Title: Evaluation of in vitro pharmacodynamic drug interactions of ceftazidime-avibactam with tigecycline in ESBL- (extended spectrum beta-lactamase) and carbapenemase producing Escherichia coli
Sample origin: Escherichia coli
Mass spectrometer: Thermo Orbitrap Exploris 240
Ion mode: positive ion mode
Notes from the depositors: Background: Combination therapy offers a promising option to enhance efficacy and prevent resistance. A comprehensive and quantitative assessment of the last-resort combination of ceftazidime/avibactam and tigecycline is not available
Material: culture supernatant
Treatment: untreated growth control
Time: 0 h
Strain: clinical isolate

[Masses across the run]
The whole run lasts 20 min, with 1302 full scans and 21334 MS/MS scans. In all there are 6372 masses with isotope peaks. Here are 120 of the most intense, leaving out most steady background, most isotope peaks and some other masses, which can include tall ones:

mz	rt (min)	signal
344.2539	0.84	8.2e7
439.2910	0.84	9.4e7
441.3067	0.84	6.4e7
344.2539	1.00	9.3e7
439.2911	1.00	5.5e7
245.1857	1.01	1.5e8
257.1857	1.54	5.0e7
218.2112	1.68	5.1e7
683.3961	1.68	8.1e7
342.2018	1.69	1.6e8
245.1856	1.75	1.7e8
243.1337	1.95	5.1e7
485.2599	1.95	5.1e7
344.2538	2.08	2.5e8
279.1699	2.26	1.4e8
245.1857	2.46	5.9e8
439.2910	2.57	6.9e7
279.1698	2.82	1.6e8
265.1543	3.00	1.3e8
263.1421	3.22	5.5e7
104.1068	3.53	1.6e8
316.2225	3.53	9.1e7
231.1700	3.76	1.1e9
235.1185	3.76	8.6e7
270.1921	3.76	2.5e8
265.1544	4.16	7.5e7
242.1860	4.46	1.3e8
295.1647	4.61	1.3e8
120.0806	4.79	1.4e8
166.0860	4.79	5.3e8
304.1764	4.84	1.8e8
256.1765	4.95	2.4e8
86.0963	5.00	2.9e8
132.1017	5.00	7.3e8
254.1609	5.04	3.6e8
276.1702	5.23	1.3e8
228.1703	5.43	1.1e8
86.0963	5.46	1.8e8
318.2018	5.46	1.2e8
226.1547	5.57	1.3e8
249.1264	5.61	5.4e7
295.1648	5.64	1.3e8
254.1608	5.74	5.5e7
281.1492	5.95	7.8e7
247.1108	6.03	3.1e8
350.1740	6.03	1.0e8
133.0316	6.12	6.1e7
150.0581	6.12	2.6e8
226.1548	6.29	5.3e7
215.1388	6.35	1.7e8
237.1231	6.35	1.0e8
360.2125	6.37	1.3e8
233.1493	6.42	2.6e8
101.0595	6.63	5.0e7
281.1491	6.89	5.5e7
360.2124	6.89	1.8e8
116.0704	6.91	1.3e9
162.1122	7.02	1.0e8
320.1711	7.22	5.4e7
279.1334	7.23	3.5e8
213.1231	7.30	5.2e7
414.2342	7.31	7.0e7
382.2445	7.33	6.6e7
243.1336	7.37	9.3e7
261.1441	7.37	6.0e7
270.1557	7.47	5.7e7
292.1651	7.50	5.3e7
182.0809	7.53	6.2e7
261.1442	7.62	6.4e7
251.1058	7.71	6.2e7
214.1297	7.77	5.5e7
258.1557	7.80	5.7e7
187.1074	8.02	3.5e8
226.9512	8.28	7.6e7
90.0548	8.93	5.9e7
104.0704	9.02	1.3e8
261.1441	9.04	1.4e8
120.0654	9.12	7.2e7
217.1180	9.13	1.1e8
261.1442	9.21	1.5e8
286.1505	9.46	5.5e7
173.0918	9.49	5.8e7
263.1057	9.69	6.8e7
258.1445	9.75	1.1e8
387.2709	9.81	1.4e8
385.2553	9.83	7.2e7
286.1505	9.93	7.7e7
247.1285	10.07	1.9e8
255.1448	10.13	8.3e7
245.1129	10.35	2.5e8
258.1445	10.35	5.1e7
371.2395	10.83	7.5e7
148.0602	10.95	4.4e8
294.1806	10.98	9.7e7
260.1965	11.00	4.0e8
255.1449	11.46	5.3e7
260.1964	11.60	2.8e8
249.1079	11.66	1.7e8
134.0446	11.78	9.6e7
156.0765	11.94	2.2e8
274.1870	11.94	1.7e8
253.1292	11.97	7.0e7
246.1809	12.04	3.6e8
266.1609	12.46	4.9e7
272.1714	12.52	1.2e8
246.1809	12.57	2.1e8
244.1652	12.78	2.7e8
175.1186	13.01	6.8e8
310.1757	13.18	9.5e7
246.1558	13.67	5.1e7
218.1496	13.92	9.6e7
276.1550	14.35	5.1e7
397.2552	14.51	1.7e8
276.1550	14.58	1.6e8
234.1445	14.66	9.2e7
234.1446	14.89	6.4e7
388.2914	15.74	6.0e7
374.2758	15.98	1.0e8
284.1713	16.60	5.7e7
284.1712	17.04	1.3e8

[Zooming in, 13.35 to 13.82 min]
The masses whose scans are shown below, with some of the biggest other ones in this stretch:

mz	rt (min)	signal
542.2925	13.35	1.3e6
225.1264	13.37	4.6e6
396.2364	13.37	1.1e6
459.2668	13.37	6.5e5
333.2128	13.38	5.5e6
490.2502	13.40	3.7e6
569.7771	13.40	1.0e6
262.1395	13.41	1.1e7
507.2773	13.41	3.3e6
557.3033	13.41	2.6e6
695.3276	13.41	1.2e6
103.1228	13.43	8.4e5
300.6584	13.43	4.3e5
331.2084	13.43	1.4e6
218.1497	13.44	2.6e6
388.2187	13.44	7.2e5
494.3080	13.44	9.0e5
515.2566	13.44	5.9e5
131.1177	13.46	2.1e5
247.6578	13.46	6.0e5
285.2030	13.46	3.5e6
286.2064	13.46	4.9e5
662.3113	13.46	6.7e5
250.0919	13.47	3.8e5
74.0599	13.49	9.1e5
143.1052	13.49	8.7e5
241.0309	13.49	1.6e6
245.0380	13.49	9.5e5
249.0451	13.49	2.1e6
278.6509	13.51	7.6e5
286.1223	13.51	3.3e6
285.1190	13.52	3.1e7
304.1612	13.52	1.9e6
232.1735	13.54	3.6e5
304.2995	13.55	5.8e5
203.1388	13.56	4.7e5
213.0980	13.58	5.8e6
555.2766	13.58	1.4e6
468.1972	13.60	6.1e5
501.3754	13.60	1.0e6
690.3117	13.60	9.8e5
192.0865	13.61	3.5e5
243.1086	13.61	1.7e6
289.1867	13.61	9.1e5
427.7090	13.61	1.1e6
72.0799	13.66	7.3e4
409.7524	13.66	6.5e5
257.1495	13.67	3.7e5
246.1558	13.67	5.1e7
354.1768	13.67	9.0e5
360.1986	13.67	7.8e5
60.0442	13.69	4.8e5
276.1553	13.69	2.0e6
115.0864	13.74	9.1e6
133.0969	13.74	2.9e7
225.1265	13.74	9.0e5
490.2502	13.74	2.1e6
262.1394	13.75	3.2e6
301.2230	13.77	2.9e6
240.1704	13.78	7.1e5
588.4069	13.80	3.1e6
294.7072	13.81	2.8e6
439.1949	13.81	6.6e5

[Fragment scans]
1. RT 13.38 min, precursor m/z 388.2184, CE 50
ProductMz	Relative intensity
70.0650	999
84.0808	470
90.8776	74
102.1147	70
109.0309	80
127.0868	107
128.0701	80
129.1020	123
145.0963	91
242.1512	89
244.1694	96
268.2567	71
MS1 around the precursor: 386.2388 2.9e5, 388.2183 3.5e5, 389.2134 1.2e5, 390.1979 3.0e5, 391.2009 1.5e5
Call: C16H30N5O6+; most likely C16H29N5O6 as [M+H]+. No structure assigned.
Fragment ions: 70.0650 C4H8N+; 84.0808 C5H10N+; 127.0868 C6H11N2O+; 128.0701 C6H10NO2+; 129.1020 C6H13N2O+; 145.0963 C6H13N2O2+

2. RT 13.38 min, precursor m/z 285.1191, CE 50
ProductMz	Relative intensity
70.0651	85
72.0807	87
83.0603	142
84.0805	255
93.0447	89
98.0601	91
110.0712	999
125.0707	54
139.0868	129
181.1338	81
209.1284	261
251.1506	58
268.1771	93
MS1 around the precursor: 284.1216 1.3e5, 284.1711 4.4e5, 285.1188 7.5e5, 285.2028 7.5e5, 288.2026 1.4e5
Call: C11H17N4O5+; most likely C11H16N4O5 as [M+H]+. No structure assigned.
Fragment ions: 70.0651 C4H8N+; 72.0807 C4H10N+; 83.0603 C4H7N2+; 84.0805 C5H10N+; 93.0447 C5H5N2+; 98.0601 C5H8NO+; 110.0712 C5H8N3+; 125.0707 C6H9N2O+; 139.0868 C7H11N2O+; 181.1338 C10H17N2O+

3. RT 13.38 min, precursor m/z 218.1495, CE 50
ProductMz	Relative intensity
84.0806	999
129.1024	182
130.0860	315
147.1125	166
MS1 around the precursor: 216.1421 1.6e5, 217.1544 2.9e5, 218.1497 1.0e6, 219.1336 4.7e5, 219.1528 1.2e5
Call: The ion is C9H20N3O3+.
Fragment ions: 84.0806 C5H10N+; 129.1024 C6H13N2O+; 130.0860 C6H12NO2+; 147.1125 C6H15N2O2+

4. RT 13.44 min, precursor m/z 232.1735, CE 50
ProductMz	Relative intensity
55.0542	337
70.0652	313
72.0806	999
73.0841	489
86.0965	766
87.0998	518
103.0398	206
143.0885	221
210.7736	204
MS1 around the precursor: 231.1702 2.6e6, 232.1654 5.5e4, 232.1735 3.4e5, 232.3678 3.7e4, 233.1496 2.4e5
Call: Tentatively ValylIsoleucine, CCC(C)C(NC(=O)C(N)C(C)C)C(=O)O or a related isomer (C11H22N2O3, [M+H]+). What was isolated is the M+1 isotope of that ion.

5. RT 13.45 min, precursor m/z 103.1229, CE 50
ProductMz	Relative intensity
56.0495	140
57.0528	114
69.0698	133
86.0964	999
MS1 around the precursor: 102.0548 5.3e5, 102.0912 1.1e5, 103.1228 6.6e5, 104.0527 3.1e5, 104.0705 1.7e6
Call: [M+H]+ of C5H14N2, probably Cadaverine, NCCCCCN.
Possible structures for C5H14N2 [M+H]+ (probability): Cadaverine, NCCCCCN: 0.85; none of these: 0.15
Fragment ions: 56.0495 C3H6N+; 86.0964 C5H12N+

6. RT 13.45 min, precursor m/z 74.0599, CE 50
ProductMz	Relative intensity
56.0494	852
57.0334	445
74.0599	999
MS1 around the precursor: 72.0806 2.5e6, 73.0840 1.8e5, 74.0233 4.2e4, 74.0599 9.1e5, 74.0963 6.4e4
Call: The ion is C3H8NO+. May be an in-source fragment.
Fragment ions: 56.0494 C3H6N+; 57.0334 C3H5O+; 74.0599 precursor

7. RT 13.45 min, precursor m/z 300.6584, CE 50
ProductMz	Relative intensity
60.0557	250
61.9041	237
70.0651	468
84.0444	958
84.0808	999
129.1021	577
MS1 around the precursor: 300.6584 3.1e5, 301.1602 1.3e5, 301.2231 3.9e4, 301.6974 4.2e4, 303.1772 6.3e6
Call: Low-mass fragments fit 84.0808 C5H10N+, 84.0444 C4H6NO+, 70.0651 C4H8N+. Possible markers: 84.0808 (lysine or pipecolate immonium), 84.0444 (glutamate or glutamine fragment), 70.0651 (proline immonium).

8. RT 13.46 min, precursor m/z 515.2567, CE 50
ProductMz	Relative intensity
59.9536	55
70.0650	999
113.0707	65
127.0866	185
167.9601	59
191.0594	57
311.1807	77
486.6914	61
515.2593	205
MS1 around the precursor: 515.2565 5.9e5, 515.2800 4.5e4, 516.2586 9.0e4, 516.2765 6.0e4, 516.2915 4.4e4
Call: Low-mass fragments fit 127.0866 C6H11N2O+, 113.0707 C5H9N2O+, 70.0650 C4H8N+. Possible markers: 70.0650 (proline immonium).

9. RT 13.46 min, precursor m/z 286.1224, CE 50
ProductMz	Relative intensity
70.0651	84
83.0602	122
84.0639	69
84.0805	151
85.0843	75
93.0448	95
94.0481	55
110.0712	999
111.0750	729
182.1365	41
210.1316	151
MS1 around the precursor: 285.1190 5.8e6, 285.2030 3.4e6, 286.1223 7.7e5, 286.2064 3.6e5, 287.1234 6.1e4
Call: C11H17N4O5+; most likely C11H16N4O5 as [M+H]+. No structure assigned. What was isolated is the M+1 isotope of that ion.

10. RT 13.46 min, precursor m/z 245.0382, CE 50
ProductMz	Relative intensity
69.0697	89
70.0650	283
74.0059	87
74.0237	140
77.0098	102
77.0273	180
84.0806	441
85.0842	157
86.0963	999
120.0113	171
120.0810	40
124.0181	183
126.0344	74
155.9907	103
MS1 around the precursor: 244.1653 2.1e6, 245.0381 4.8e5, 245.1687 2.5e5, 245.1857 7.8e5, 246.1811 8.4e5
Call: Low-mass fragments fit 74.0237 C2H4NO2+. The spectrum may be mixed.

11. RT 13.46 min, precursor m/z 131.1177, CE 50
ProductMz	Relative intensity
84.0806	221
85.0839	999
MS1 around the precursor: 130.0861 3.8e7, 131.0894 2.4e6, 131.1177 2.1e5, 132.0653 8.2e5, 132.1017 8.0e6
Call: C6H15N2O+; most likely C6H14N2O as [M+H]+. No structure assigned. Some main peaks are unassigned, so the spectrum may be mixed. The spectrum may be mixed.

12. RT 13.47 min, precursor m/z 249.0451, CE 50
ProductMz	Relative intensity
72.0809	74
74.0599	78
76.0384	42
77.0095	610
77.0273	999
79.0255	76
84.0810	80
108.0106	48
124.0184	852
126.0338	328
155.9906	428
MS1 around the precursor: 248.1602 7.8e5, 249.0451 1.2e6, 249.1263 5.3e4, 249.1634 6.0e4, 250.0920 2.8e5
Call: Unknown.

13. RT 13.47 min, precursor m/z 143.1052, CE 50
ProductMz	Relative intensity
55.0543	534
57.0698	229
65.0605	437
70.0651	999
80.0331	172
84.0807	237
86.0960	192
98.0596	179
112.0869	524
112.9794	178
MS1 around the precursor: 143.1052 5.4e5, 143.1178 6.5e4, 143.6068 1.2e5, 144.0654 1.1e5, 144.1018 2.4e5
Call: Low-mass fragments fit 112.0869 C5H10N3+, 98.0596 C5H8NO+, 86.0960 C5H12N+, 84.0807 C5H10N+, 70.0651 C4H8N+, 57.0698 C4H9+, 55.0543 C4H7+. Possible markers: 86.0960 (leucine or isoleucine immonium), 84.0807 (lysine or pipecolate immonium), 70.0651 (proline immonium).

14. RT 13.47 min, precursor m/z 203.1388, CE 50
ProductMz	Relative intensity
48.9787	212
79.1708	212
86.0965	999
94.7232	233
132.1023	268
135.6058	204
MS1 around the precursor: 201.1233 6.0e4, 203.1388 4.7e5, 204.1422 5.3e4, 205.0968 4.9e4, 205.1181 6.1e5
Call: C9H19N2O3+; most likely C9H18N2O3 as [M+H]+. No structure assigned.
Possible structures for C9H18N2O3 [M+H]+ (probability): Ala-Leu, CC(C)CC(NC(=O)C(C)N)C(=O)O: 0.37; Ala-Ile, CCC(C)C(NC(=O)C(C)N)C(=O)O: 0.08; Leu-ala, CC(C)CC(N)C(=O)NC(C)C(=O)O: 0.06; H-Beta-Ala-Leu-OH, CC(C)CC(NC(=O)CCN)C(=O)O: 0.04; none of these: 0.45
Fragment ions: 86.0965 C5H12N+; 132.1023 C6H14NO2+

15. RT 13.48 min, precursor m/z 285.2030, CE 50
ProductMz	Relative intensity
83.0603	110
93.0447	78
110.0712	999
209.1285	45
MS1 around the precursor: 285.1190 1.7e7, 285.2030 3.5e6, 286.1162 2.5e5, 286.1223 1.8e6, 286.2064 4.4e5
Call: Candidate ion formulas, none certain: C12H25N6O2+ 0.58. The first would be C12H24N6O2 as [M+H]+. Under C12H25N6O2+: assigned product ions: 110.0712 C5H8N3+, 93.0447 C5H5N2+, 83.0603 C4H7N2+. The spectrum may be mixed.

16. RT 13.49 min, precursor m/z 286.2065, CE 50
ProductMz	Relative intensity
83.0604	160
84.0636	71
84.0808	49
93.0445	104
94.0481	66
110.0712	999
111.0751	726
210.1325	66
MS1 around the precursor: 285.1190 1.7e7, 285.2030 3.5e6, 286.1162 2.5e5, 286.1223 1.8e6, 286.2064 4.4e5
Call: Low-mass fragments fit 110.0712 C5H8N3+, 83.0604 C4H7N2+. Possible markers: 110.0712 (histidine immonium). The spectrum may be mixed.

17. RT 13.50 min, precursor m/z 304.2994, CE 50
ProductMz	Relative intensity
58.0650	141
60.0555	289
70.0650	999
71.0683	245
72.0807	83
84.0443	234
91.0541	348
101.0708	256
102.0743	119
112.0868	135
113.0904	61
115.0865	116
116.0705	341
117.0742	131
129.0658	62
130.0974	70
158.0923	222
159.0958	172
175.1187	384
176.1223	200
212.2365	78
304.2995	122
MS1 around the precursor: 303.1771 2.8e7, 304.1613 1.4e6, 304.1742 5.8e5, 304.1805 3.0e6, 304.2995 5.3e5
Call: Likely Benzododecinium, CCCCCCCCCCCC[N+](C)(C)Cc1ccccc1 or a close isomer (C21H38N, [M]+). Some main peaks are unassigned, so the spectrum may be mixed. The spectrum may be mixed.

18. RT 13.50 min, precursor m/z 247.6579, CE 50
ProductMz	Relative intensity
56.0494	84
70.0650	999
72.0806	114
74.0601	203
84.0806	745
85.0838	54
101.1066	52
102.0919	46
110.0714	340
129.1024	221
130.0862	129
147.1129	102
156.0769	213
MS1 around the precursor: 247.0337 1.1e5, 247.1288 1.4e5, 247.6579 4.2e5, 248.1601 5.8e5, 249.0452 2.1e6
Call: Unassigned.

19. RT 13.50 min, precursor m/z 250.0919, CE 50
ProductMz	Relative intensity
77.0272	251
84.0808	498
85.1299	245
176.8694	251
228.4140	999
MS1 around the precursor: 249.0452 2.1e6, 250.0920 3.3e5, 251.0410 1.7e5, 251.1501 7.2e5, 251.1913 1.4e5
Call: Tentative composition C9H16NO7+. This scan alone may not settle the call. Some main peaks are unassigned, so the spectrum may be mixed.

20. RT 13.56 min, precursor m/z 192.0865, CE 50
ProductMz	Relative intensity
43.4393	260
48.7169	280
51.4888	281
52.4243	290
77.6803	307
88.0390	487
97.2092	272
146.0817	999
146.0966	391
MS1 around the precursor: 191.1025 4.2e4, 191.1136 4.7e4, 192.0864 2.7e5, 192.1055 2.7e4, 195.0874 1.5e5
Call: C7H14NO5+; most likely C7H13NO5 as [M+H]+. No structure assigned. Some main peaks are unassigned, so the spectrum may be mixed.

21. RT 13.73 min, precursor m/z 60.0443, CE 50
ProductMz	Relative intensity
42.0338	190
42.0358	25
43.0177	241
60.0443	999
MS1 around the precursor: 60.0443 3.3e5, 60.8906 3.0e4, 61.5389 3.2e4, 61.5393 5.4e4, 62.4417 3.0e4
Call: The ion is C2H6NO+. May be an in-source fragment.
Fragment ions: 42.0338 C2H4N+; 43.0177 C2H3O+; 60.0443 precursor

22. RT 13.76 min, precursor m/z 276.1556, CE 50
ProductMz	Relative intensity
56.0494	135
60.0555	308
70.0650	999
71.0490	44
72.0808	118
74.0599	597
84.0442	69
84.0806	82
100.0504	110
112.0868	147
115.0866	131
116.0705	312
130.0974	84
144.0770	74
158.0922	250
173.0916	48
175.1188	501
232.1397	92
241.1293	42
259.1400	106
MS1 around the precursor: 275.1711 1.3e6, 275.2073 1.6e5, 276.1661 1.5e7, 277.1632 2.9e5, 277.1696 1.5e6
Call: Tentative composition C11H22N3O5+. The spectrum may be mixed.
Fragment ions: 56.0494 C3H6N+; 70.0650 C4H8N+; 71.0490 C4H7O+; 72.0808 C4H10N+; 74.0599 C3H8NO+; 84.0442 C4H6NO+; 84.0806 C5H10N+; 100.0504 C3H6N3O+; 112.0868 C5H10N3+; 115.0866 C5H11N2O+; 116.0705 C5H10NO2+; 130.0974 C5H12N3O+; 144.0770 C5H10N3O2+; 158.0922 C6H12N3O2+; 173.0916 C7H13N2O3+

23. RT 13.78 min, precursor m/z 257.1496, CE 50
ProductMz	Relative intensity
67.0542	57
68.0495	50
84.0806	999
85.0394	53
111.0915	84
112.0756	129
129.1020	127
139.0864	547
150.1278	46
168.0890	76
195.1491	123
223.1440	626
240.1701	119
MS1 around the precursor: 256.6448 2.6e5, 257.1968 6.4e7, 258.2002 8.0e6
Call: The ion is C12H21N2O4+. This scan alone may not settle the call. The spectrum may be mixed.
Possible structures for C12H20N2O4 [M+H]+ (probability): CCC(C)C(NC(=O)CN1CCCC1=O)C(=O)O: 0.09; CC(C)CC(NC(=O)C1CCCN1C=O)C(=O)O (in silico): 0.05; CCC(C)C(NC(=O)C1CCCN1C=O)C(=O)O (in silico): 0.05; CC(C)CC(NC(=O)CN1CCCC1=O)C(=O)O: 0.03; none of these: 0.78
Fragment ions: 67.0542 C5H7+; 68.0495 C4H6N+; 84.0806 C5H10N+; 85.0394 C3H5N2O+; 111.0915 C6H11N2+; 112.0756 C6H10NO+; 129.1020 C6H13N2O+; 139.0864 C7H11N2O+; 150.1278 C10H16N+; 195.1491 C11H19N2O+

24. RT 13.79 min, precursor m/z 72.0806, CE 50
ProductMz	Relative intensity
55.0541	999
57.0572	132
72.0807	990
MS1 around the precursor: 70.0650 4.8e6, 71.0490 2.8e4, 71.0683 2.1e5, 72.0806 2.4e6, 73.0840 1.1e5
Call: The ion is C4H10N+. May be an in-source fragment.
Fragment ions: 55.0541 C4H7+; 72.0807 precursor

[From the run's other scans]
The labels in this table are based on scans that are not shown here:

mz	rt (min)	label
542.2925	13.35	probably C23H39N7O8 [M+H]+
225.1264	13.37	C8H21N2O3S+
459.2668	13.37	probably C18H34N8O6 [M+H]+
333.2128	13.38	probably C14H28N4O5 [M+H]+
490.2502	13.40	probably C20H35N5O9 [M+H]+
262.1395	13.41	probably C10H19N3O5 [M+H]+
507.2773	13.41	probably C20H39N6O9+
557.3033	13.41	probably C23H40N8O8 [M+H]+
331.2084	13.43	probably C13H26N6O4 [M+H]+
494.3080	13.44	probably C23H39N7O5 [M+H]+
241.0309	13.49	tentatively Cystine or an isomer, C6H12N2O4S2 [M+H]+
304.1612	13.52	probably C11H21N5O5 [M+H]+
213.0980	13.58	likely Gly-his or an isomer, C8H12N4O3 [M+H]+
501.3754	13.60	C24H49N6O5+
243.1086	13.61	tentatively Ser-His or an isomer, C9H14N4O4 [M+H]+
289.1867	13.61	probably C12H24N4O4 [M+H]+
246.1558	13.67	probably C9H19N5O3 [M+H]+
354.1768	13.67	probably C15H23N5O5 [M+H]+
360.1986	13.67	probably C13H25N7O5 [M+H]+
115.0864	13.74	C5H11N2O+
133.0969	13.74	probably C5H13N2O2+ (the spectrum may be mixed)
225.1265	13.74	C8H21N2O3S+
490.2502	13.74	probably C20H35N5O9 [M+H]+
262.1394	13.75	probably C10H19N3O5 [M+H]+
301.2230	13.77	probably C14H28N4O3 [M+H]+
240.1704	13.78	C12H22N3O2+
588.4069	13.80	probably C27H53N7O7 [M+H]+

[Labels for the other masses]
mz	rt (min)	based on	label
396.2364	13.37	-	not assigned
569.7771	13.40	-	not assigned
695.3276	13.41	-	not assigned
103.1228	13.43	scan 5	likely Cadaverine, C5H14N2 [M+H]+
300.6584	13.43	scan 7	not assigned
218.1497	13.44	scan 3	C9H20N3O3+
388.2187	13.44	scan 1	probably C16H29N5O6 [M+H]+
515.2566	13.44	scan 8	not assigned
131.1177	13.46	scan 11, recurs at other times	probably C6H14N2O [M+H]+ (the spectrum may be mixed) (perhaps background, or a peak's tail)
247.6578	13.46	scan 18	not assigned
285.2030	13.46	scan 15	not assigned
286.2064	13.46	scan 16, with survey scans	probably an isotope peak of 285.2030
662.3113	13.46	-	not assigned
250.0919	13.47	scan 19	tentatively C9H16NO7+ (the spectrum may be mixed)
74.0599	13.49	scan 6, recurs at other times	C3H8NO+ (perhaps background, or a peak's tail)
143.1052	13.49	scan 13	not assigned
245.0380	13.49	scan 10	not assigned
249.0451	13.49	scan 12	not assigned
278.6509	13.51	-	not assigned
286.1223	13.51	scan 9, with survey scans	probably an isotope peak of 285.1190
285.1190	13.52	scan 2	probably C11H16N4O5 [M+H]+
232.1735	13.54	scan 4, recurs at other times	perhaps an isotope peak of C11H23N2O3+ (perhaps background, or a peak's tail)
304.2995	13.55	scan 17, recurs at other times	likely Benzododecinium or an isomer, C21H38N [M]+ (the spectrum may be mixed), usually a lab contaminant (perhaps background, or a peak's tail)
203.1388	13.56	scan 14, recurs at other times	probably C9H18N2O3 [M+H]+ (perhaps background, or a peak's tail)
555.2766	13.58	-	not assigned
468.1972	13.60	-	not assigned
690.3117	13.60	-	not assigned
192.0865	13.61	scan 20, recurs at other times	probably C7H13NO5 [M+H]+ (the spectrum may be mixed) (perhaps background, or a peak's tail)
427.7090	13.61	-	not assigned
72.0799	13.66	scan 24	C4H10N+
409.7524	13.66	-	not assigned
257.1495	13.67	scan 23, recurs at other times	probably C12H21N2O4+ (the spectrum may be mixed) (perhaps background, or a peak's tail)
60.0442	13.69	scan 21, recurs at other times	C2H6NO+ (perhaps background, or a peak's tail)
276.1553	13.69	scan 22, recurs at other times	tentatively C11H22N3O5+ (the spectrum may be mixed) (perhaps background, or a peak's tail)
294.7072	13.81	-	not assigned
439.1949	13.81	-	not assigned